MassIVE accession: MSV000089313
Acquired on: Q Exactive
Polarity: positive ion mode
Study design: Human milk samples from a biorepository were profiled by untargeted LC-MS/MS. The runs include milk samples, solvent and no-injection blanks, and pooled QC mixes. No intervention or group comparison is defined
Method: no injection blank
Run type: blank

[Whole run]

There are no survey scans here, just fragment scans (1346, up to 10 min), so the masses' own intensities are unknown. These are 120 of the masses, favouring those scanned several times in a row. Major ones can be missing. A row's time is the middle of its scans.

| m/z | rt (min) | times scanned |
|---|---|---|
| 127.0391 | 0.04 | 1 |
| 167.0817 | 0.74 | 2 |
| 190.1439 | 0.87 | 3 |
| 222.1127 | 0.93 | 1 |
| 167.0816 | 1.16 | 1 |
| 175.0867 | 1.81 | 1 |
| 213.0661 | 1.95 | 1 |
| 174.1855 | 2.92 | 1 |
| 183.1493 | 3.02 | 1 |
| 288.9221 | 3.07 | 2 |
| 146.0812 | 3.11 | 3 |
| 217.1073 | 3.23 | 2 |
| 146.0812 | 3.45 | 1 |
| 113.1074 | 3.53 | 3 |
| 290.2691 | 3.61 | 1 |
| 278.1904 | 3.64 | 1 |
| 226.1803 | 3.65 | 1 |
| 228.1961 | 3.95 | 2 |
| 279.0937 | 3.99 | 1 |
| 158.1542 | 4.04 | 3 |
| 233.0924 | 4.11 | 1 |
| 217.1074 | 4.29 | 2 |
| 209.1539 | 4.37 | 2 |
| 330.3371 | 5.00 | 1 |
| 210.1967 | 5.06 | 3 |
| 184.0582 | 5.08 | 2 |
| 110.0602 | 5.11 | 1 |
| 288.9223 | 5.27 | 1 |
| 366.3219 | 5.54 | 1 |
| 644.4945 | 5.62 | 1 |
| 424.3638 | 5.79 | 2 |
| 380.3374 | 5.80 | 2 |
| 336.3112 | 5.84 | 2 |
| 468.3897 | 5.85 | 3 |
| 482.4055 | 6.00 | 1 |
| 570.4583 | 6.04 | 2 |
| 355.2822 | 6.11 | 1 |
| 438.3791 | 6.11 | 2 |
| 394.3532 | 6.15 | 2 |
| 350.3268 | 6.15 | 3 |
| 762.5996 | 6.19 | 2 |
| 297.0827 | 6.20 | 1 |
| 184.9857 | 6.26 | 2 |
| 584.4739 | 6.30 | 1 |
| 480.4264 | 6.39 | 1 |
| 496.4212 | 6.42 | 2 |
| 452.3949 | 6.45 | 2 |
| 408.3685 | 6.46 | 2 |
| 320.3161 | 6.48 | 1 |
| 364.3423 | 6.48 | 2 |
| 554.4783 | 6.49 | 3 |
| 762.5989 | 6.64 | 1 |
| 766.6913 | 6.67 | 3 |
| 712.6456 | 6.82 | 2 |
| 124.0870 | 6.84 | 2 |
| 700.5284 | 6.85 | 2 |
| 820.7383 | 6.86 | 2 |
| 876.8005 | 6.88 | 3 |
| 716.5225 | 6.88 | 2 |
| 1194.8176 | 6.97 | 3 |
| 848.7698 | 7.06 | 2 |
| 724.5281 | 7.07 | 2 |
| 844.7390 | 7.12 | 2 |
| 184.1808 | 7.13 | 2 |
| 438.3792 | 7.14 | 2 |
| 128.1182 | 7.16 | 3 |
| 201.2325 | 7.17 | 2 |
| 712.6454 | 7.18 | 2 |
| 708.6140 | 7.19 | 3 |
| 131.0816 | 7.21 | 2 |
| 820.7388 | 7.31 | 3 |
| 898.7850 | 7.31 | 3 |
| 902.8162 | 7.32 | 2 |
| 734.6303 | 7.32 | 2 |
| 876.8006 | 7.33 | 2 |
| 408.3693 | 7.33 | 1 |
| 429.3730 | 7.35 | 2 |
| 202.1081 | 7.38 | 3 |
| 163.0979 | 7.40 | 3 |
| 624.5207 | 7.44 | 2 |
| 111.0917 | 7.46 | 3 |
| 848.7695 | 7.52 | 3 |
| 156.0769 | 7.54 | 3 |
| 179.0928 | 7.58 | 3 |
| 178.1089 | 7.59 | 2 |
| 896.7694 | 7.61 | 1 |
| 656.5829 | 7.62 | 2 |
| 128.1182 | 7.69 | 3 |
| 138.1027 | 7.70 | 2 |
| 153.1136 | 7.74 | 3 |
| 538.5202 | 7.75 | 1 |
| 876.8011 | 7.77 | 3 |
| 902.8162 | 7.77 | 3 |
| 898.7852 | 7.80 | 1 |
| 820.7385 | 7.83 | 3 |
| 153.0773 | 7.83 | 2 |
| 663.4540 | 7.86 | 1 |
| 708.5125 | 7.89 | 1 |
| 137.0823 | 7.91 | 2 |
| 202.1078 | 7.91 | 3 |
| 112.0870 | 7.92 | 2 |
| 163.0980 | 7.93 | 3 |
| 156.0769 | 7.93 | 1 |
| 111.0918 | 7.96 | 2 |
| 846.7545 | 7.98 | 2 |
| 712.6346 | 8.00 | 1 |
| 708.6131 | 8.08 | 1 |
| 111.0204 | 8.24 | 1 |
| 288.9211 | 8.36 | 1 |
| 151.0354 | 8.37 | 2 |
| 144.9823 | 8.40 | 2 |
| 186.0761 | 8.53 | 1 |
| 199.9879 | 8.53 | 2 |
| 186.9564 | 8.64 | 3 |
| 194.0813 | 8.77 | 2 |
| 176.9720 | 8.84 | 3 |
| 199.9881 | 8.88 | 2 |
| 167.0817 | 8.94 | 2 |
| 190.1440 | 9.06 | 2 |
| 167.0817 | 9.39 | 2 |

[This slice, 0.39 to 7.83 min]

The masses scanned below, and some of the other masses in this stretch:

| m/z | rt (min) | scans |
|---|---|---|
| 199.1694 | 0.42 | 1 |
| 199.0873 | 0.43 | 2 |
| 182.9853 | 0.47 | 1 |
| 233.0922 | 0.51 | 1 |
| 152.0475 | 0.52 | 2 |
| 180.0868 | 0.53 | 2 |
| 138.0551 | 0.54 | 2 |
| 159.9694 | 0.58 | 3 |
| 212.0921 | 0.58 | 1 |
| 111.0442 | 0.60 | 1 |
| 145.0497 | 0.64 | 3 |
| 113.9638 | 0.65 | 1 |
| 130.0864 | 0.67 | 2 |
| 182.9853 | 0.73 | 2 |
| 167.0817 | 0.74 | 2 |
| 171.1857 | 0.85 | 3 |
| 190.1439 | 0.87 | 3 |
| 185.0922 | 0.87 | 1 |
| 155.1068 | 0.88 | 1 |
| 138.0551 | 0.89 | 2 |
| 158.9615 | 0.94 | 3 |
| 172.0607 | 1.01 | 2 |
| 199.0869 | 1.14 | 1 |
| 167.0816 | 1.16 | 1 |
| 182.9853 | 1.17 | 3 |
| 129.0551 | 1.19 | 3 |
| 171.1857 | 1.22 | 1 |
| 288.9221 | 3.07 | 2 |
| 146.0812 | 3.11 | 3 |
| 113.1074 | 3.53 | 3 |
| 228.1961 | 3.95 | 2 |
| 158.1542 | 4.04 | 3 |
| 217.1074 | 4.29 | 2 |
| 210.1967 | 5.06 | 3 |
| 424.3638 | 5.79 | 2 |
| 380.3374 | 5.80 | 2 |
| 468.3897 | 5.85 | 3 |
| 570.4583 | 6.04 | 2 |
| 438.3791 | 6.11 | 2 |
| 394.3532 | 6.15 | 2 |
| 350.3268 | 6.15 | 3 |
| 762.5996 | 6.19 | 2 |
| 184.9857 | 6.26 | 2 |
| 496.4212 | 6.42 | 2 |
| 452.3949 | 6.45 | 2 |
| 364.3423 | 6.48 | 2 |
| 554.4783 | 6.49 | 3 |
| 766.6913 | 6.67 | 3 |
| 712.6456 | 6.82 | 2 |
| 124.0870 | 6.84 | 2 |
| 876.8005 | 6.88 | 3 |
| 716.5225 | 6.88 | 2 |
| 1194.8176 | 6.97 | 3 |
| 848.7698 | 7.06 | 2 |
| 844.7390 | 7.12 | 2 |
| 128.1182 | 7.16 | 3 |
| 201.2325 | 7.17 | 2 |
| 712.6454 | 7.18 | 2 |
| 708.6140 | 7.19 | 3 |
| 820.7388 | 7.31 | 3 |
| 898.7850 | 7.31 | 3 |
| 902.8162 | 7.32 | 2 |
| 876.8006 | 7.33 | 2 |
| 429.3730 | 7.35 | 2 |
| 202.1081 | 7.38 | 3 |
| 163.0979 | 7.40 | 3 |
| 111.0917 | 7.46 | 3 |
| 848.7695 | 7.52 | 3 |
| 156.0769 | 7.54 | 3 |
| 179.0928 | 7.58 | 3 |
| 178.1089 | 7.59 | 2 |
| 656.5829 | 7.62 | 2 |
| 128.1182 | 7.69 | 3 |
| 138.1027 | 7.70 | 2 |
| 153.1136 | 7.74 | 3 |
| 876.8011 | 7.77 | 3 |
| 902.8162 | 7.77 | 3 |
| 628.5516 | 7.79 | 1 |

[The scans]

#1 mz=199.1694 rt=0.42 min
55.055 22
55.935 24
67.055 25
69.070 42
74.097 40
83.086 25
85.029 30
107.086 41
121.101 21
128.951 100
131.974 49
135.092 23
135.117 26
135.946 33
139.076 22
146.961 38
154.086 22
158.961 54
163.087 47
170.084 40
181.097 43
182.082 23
Best ion formula, uncertain: C12H23O2+. Some main peaks are unassigned, so the spectrum may be mixed.

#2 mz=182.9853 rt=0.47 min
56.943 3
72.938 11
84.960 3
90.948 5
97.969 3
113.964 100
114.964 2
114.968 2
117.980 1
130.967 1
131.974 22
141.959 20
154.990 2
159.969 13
Reads as inorganic or metal-containing ion. Estimated probability 0.80.

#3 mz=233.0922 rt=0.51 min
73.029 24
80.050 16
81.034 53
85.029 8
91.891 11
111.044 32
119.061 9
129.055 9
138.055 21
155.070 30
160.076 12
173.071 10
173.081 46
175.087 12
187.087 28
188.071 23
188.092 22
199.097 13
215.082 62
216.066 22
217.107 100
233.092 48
Composition C12H13N2O3+; not identified further. Estimated probability 0.97.
Annotated peaks:
- 233.092: C12H13N2O3+ precursor
- 216.066: C12H10NO3+ loss of NH3
- 215.082: C12H11N2O2+ loss of H2O
- 188.071: C11H10NO2+ loss of CH3NO
- 187.087: C11H11N2O+ loss of CH2O2
- 173.071: C10H9N2O+ loss of C2H4O2
- 160.076: C10H10NO+ loss of C2H3NO2
- 155.070: C8H11O3+ loss of C4H2N2
- 138.055: C7H8NO2+ loss of C5H5NO
- 129.055: C6H9O3+ loss of C6H4N2
- 119.061: C7H7N2+ loss of C5H6O3
- 111.044: C6H7O2+ loss of C6H6N2O
- 85.029: C4H5O2+ loss of C8H8N2O
- 81.034: C5H5O+ loss of C7H8N2O2
- 80.050: C5H6N+ loss of C7H7NO3
- 73.029: C3H5O2+ loss of C9H8N2O

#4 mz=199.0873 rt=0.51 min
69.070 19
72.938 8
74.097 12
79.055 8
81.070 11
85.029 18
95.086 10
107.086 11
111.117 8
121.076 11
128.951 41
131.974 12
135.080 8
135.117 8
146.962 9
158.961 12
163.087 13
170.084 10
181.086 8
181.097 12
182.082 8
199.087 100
Best ion formula, uncertain: C12H11N2O+. This scan alone may not settle the call.

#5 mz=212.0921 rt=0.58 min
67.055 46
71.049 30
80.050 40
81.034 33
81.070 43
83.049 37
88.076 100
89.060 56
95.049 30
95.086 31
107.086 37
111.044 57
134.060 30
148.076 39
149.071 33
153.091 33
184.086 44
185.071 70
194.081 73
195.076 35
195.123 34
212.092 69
Likely formula C10H13NO4 ([M+H]+, ion C10H14NO4+). Estimated probability 0.81.
Annotated peaks:
- 212.092: C10H14NO4+ precursor
- 194.081: C10H12NO3+ loss of H2O
- 153.091: C9H13O2+ loss of CHNO2
- 148.076: C9H10NO+ loss of CH2O2 + H2O
- 134.060: C8H8NO+ loss of C2H6O3
- 111.044: C6H7O2+ loss of C4H7NO2
- 107.086: C8H11+ loss of C2H3NO4
- 95.086: C7H11+ loss of C3H3NO4
- 95.049: C6H7O+ loss of C4H7NO3
- 89.060: C4H9O2+ loss of C6H5NO2
- 88.076: C4H10NO+ loss of C6H4O3
- 83.049: C5H7O+ loss of C5H7NO3
- 81.070: C6H9+ loss of C4H5NO4
- 81.034: C5H5O+ loss of C5H9NO3
- 80.050: C5H6N+ loss of C5H8O4
- 71.049: C4H7O+ loss of C6H7NO3
- 67.055: C5H7+ loss of C5H7NO4

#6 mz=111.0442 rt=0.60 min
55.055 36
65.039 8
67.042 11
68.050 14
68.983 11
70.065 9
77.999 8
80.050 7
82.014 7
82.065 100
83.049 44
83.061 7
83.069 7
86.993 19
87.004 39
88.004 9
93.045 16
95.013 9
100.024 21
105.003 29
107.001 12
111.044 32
Likely formula C6H6O2 ([M+H]+, ion C6H7O2+).

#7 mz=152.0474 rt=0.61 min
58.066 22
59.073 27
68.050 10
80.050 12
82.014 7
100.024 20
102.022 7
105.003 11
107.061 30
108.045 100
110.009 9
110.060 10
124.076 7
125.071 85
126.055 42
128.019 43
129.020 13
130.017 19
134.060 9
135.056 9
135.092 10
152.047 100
Best ion formula, uncertain: C6H11KNO+. This ion alone may not settle the call. Some main peaks are unassigned, so the spectrum may be mixed.

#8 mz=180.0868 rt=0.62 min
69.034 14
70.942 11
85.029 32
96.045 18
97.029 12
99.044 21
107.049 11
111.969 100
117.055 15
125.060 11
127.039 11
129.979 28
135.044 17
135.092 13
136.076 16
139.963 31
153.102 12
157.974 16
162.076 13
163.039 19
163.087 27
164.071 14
Best ion formula, uncertain: C6H14NO5+. Some main peaks are unassigned, so the spectrum may be mixed.

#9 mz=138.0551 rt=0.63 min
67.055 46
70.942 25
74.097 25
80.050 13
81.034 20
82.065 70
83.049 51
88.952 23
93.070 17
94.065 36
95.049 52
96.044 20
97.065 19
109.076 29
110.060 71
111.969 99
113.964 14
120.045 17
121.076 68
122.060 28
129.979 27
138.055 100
Composition C7H8NO2+; not identified further. Estimated probability 0.99.
Annotated peaks:
- 138.055: C7H8NO2+ precursor
- 120.045: C7H6NO+ loss of H2O
- 110.060: C6H8NO+ loss of CO
- 96.044: C5H6NO+ loss of C2H2O
- 95.049: C6H7O+ loss of HNCO
- 94.065: C6H8N+ loss of CO2
- 83.049: C5H7O+ loss of C2HNO
- 82.065: C5H8N+ loss of C2O2
- 81.034: C5H5O+ loss of C2H3NO
- 80.050: C5H6N+ loss of C2H2O2
- 67.055: C5H7+ loss of C2HNO2

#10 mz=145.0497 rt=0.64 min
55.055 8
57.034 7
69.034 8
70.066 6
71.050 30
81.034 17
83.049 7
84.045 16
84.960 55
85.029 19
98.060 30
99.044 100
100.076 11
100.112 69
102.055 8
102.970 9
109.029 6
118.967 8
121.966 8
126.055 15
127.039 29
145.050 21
Composition C6H9O4+; not identified further.

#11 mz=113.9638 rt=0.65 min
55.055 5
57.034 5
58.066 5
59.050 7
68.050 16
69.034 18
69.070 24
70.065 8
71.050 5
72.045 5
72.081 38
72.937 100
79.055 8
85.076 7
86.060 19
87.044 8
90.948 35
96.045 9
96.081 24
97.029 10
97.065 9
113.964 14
Probably not a sample metabolite as such: iron adduct ion, FeC2H4NO+. This scan alone may not settle the call. Estimated probability 0.95.

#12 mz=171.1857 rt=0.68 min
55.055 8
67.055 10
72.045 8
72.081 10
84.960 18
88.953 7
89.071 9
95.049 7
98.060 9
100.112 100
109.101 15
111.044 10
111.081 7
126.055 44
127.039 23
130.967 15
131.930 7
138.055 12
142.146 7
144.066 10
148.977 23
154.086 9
Likely formula C10H22N2 ([M+H]+, ion C10H23N2+). Some main peaks are unassigned, so the spectrum may be mixed.

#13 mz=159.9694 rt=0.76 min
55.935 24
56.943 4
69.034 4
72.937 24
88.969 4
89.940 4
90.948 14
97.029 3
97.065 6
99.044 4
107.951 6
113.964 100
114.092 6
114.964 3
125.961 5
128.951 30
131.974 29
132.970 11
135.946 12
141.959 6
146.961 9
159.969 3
Reads as inorganic or metal-containing ion. Estimated probability 0.80.

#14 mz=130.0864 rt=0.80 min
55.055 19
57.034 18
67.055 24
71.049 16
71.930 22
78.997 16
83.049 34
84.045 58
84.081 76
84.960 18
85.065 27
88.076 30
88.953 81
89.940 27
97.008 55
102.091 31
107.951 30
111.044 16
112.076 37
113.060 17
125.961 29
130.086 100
Composition C6H12NO2+; not identified further. Estimated probability 0.99.
Candidates, with the chance of each:
- Afegostat, OCC1CNCC(O)C1O as [M+H-H2O]+, p=25%
- Nipecotic acid, O=C(O)C1CCCNC1 as [M+H]+, p=24%
- Isonipecotic acid, O=C(O)C1CCNCC1 as [M+H]+, p=6%
- not listed, p=45%
Annotated peaks:
- 130.086: C6H12NO2+ precursor
- 113.060: C6H9O2+ loss of NH3
- 112.076: C6H10NO+ loss of H2O
- 102.091: C5H12NO+ loss of CO
- 88.076: C4H10NO+ loss of C2H2O
- 85.065: C5H9O+ loss of CH3NO
- 84.081: C5H10N+ loss of CH2O2
- 84.045: C4H6NO+ loss of C2H6O
- 83.049: C5H7O+ loss of CH5NO
- 71.049: C4H7O+ loss of C2H5NO
- 67.055: C5H7+ loss of CH5NO2
- 57.034: C3H5O+ loss of C3H7NO
- 55.055: C4H7+ loss of C2H5NO2

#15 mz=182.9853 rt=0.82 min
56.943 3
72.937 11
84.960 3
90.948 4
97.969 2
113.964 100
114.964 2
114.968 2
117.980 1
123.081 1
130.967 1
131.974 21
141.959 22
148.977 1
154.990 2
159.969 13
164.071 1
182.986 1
Reads as inorganic or metal-containing ion. Estimated probability 0.80.

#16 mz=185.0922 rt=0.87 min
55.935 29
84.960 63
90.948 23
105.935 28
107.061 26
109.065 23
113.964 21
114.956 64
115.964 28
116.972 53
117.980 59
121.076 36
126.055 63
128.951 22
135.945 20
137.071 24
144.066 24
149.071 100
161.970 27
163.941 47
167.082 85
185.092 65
Composition C8H13N2O3+; not identified further.

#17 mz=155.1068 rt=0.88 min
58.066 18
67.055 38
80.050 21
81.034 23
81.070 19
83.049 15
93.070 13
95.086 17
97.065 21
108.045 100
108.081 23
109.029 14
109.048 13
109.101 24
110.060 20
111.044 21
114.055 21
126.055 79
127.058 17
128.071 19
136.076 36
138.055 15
Likely formula C9H14O2 ([M+H]+, ion C9H15O2+). Some main peaks are unassigned, so the spectrum may be mixed.

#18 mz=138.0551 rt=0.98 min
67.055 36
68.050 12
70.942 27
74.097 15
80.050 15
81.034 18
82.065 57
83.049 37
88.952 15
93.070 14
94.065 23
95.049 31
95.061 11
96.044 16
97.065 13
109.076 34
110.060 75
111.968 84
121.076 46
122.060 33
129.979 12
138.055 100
Composition C7H8NO2+; not identified further. Estimated probability 0.99.
Annotated peaks:
- 138.055: C7H8NO2+ precursor
- 110.060: C6H8NO+ loss of CO
- 96.044: C5H6NO+ loss of C2H2O
- 95.049: C6H7O+ loss of HNCO
- 94.065: C6H8N+ loss of CO2
- 83.049: C5H7O+ loss of C2HNO
- 82.065: C5H8N+ loss of C2O2
- 81.034: C5H5O+ loss of C2H3NO
- 80.050: C5H6N+ loss of C2H2O2
- 68.050: C4H6N+ loss of C3H2O2
- 67.055: C5H7+ loss of C2HNO2

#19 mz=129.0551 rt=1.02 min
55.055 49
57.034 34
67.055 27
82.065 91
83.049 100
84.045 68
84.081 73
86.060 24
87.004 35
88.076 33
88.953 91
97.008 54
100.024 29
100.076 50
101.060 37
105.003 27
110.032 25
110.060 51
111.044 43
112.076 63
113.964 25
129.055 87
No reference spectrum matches. No confident formula. Neutral losses: H2O to 111.044, CO to 101.060, CH2O2 to 83.049, C2H2O3 to 55.055. By mass alone: 111.044 C6H7O2+, 101.060 C5H9O2+, 84.045 C4H6NO+, 83.049 C5H7O+, 67.055 C5H7+, 57.034 C3H5O+, 55.055 C4H7+.

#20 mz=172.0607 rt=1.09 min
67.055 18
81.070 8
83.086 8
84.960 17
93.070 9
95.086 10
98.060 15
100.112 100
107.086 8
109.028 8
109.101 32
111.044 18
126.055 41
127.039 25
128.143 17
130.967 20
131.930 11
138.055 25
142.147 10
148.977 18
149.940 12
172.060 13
Composition C7H10NO4+; not identified further. This scan alone may not settle the call. Some main peaks are unassigned, so the spectrum may be mixed.

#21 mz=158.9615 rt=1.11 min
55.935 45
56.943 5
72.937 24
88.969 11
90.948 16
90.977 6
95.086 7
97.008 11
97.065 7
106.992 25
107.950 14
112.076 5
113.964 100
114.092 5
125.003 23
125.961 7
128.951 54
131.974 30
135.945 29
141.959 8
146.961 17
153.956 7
Reads as salt cluster ion. Estimated probability 0.80.

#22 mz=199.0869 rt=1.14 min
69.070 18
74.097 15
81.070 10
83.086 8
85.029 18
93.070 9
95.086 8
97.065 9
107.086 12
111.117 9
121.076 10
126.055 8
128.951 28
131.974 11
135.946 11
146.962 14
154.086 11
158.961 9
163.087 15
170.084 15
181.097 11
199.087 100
Best ion formula, uncertain: C12H11N2O+. This scan alone may not settle the call.

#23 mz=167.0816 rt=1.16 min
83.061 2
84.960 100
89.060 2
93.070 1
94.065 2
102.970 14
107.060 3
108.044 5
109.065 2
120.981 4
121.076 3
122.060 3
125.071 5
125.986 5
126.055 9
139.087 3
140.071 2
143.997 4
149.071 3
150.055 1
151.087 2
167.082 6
Likely formula C8H10N2O2 ([M+H]+, ion C8H11N2O2+). Some main peaks are unassigned, so the spectrum may be mixed.

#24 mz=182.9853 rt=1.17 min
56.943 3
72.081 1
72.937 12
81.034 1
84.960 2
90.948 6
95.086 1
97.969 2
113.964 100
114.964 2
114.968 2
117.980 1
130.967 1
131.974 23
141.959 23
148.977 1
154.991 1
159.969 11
Reads as inorganic or metal-containing ion. Estimated probability 0.80.

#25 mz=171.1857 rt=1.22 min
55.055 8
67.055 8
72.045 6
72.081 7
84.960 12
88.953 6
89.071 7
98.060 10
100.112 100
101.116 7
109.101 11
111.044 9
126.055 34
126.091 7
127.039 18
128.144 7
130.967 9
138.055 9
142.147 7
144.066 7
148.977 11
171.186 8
Likely formula C10H22N2 ([M+H]+, ion C10H23N2+). Estimated probability 0.89.
Annotated peaks:
- 171.186: C10H23N2+ precursor
- 128.144: C8H18N+ loss of C2H5N
- 100.112: C6H14N+ loss of C4H9N
- 72.081: C4H10N+ loss of C6H13N
- 67.055: C5H7+
- 55.055: C4H7+ loss of C6H16N2

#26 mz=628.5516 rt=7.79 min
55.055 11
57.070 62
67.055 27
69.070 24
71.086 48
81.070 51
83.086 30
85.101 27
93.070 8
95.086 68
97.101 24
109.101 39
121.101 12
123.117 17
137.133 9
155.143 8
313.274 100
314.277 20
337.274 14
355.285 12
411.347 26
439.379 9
Lipid: TG 34:0 (C37H70O6, [M+NH4]+).
Annotated peaks:
- 439.379: C27H51O4+ loss of C10H23NO2
- 411.347: C25H47O4+
- 355.285: C21H39O4+
- 337.274: C21H37O3+
- 313.274: C19H37O3+
- 155.143: C10H19O+
- 137.133: C10H17+
- 123.117: C9H15+
- 121.101: C9H13+
- 109.101: C8H13+
- 97.101: C7H13+
- 95.086: C7H11+
- 93.070: C7H9+
- 85.101: C6H13+
- 83.086: C6H11+
- 81.070: C6H9+
- 71.086: C5H11+
- 69.070: C5H9+
- 67.055: C5H7+
- 57.070: C4H9+
- 55.055: C4H7+

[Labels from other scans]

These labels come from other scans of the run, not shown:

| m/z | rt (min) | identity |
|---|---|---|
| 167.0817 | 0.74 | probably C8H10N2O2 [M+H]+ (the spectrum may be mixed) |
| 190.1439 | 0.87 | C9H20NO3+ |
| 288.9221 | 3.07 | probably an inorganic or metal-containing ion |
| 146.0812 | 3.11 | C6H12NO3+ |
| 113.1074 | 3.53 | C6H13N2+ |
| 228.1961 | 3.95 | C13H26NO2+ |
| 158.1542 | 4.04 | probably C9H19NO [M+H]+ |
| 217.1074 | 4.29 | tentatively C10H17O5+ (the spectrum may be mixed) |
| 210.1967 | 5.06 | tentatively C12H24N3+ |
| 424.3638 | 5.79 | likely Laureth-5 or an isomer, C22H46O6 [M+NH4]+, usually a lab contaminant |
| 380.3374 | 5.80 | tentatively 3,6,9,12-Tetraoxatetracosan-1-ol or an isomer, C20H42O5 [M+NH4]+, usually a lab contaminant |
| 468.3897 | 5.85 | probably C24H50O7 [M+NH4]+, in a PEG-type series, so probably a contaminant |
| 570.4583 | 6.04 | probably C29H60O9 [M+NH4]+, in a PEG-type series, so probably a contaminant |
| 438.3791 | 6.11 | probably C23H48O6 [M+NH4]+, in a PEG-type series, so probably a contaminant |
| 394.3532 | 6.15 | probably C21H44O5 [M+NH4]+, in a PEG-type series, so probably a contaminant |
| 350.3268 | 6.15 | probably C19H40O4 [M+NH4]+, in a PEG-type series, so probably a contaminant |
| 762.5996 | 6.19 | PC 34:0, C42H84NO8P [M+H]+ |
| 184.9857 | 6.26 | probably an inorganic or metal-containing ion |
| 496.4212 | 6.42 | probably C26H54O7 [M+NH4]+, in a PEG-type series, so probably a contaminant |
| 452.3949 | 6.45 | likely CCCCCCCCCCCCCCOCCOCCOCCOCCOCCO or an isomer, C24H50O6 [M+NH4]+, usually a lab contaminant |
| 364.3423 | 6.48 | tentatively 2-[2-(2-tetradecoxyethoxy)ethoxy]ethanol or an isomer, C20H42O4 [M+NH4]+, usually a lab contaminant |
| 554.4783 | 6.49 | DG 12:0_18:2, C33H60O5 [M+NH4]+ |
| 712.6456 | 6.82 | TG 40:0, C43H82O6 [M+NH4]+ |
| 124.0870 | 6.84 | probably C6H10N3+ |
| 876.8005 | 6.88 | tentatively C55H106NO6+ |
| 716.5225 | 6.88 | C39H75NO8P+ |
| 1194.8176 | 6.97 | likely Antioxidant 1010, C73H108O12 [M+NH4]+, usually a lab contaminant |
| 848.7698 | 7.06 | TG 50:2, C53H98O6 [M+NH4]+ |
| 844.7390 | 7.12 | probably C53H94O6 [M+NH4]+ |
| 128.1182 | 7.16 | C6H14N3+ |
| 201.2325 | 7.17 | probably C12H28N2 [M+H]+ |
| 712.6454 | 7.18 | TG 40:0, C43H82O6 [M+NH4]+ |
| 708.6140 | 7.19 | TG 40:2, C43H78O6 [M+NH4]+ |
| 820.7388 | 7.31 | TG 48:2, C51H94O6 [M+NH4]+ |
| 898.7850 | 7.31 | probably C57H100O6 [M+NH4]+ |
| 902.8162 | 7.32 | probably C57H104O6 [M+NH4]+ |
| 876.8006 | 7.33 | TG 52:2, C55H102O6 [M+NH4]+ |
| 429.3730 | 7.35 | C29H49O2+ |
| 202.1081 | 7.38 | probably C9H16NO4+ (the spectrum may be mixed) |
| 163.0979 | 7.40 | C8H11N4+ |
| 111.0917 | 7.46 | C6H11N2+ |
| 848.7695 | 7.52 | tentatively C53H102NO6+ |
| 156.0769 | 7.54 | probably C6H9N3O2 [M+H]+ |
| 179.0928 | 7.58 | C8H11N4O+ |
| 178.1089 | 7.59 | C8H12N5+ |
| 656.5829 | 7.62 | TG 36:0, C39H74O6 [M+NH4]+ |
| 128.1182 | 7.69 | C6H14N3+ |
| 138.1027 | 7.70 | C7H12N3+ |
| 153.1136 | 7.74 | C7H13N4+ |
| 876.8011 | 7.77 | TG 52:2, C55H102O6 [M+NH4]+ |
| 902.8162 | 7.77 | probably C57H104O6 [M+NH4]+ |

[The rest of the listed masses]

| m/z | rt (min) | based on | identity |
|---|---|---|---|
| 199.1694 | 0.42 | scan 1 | tentatively C12H23O2+ (the spectrum may be mixed) |
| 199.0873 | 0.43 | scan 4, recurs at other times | tentatively C12H11N2O+ (perhaps background, or a peak's tail) |
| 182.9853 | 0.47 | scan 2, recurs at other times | probably an inorganic or metal-containing ion (perhaps background, or a peak's tail) |
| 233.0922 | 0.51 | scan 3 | C12H13N2O3+ |
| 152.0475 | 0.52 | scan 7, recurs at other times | tentatively C6H11KNO+ (the spectrum may be mixed) (perhaps background, or a peak's tail) |
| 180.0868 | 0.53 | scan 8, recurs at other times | tentatively C6H14NO5+ (the spectrum may be mixed) (perhaps background, or a peak's tail) |
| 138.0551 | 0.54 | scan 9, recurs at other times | C7H8NO2+ (perhaps background, or a peak's tail) |
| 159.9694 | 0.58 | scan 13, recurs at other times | probably an inorganic or metal-containing ion (perhaps background, or a peak's tail) |
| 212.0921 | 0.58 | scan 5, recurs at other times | probably C10H13NO4 [M+H]+ (perhaps background, or a peak's tail) |
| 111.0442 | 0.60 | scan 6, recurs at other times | probably C6H6O2 [M+H]+ (perhaps background, or a peak's tail) |
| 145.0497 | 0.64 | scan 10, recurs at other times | probably C6H9O4+ (perhaps background, or a peak's tail) |
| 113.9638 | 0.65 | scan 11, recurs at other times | probably an iron adduct ion (perhaps background, or a peak's tail) |
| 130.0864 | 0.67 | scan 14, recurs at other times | C6H12NO2+ (perhaps background, or a peak's tail) |
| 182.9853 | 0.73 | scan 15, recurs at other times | probably an inorganic or metal-containing ion (perhaps background, or a peak's tail) |
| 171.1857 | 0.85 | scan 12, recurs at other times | probably C10H22N2 [M+H]+ (the spectrum may be mixed) (perhaps background, or a peak's tail) |
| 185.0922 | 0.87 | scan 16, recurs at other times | probably C8H13N2O3+ (perhaps background, or a peak's tail) |
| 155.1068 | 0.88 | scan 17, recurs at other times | probably C9H14O2 [M+H]+ (the spectrum may be mixed) (perhaps background, or a peak's tail) |
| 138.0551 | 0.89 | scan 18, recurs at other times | C7H8NO2+ (perhaps background, or a peak's tail) |
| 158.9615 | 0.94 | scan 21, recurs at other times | probably a salt cluster ion (perhaps background, or a peak's tail) |
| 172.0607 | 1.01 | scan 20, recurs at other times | probably C7H10NO4+ (the spectrum may be mixed) (perhaps background, or a peak's tail) |
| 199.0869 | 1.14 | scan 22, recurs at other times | tentatively C12H11N2O+ (perhaps background, or a peak's tail) |
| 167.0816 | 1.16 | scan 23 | probably C8H10N2O2 [M+H]+ (the spectrum may be mixed) |
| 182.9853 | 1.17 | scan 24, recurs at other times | probably an inorganic or metal-containing ion (perhaps background, or a peak's tail) |
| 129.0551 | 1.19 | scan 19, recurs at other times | unlabelled (perhaps background, or a peak's tail) |
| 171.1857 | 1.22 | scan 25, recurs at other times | probably C10H22N2 [M+H]+ (perhaps background, or a peak's tail) |
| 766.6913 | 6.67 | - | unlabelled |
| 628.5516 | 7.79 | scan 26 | TG 34:0, C37H70O6 [M+NH4]+ |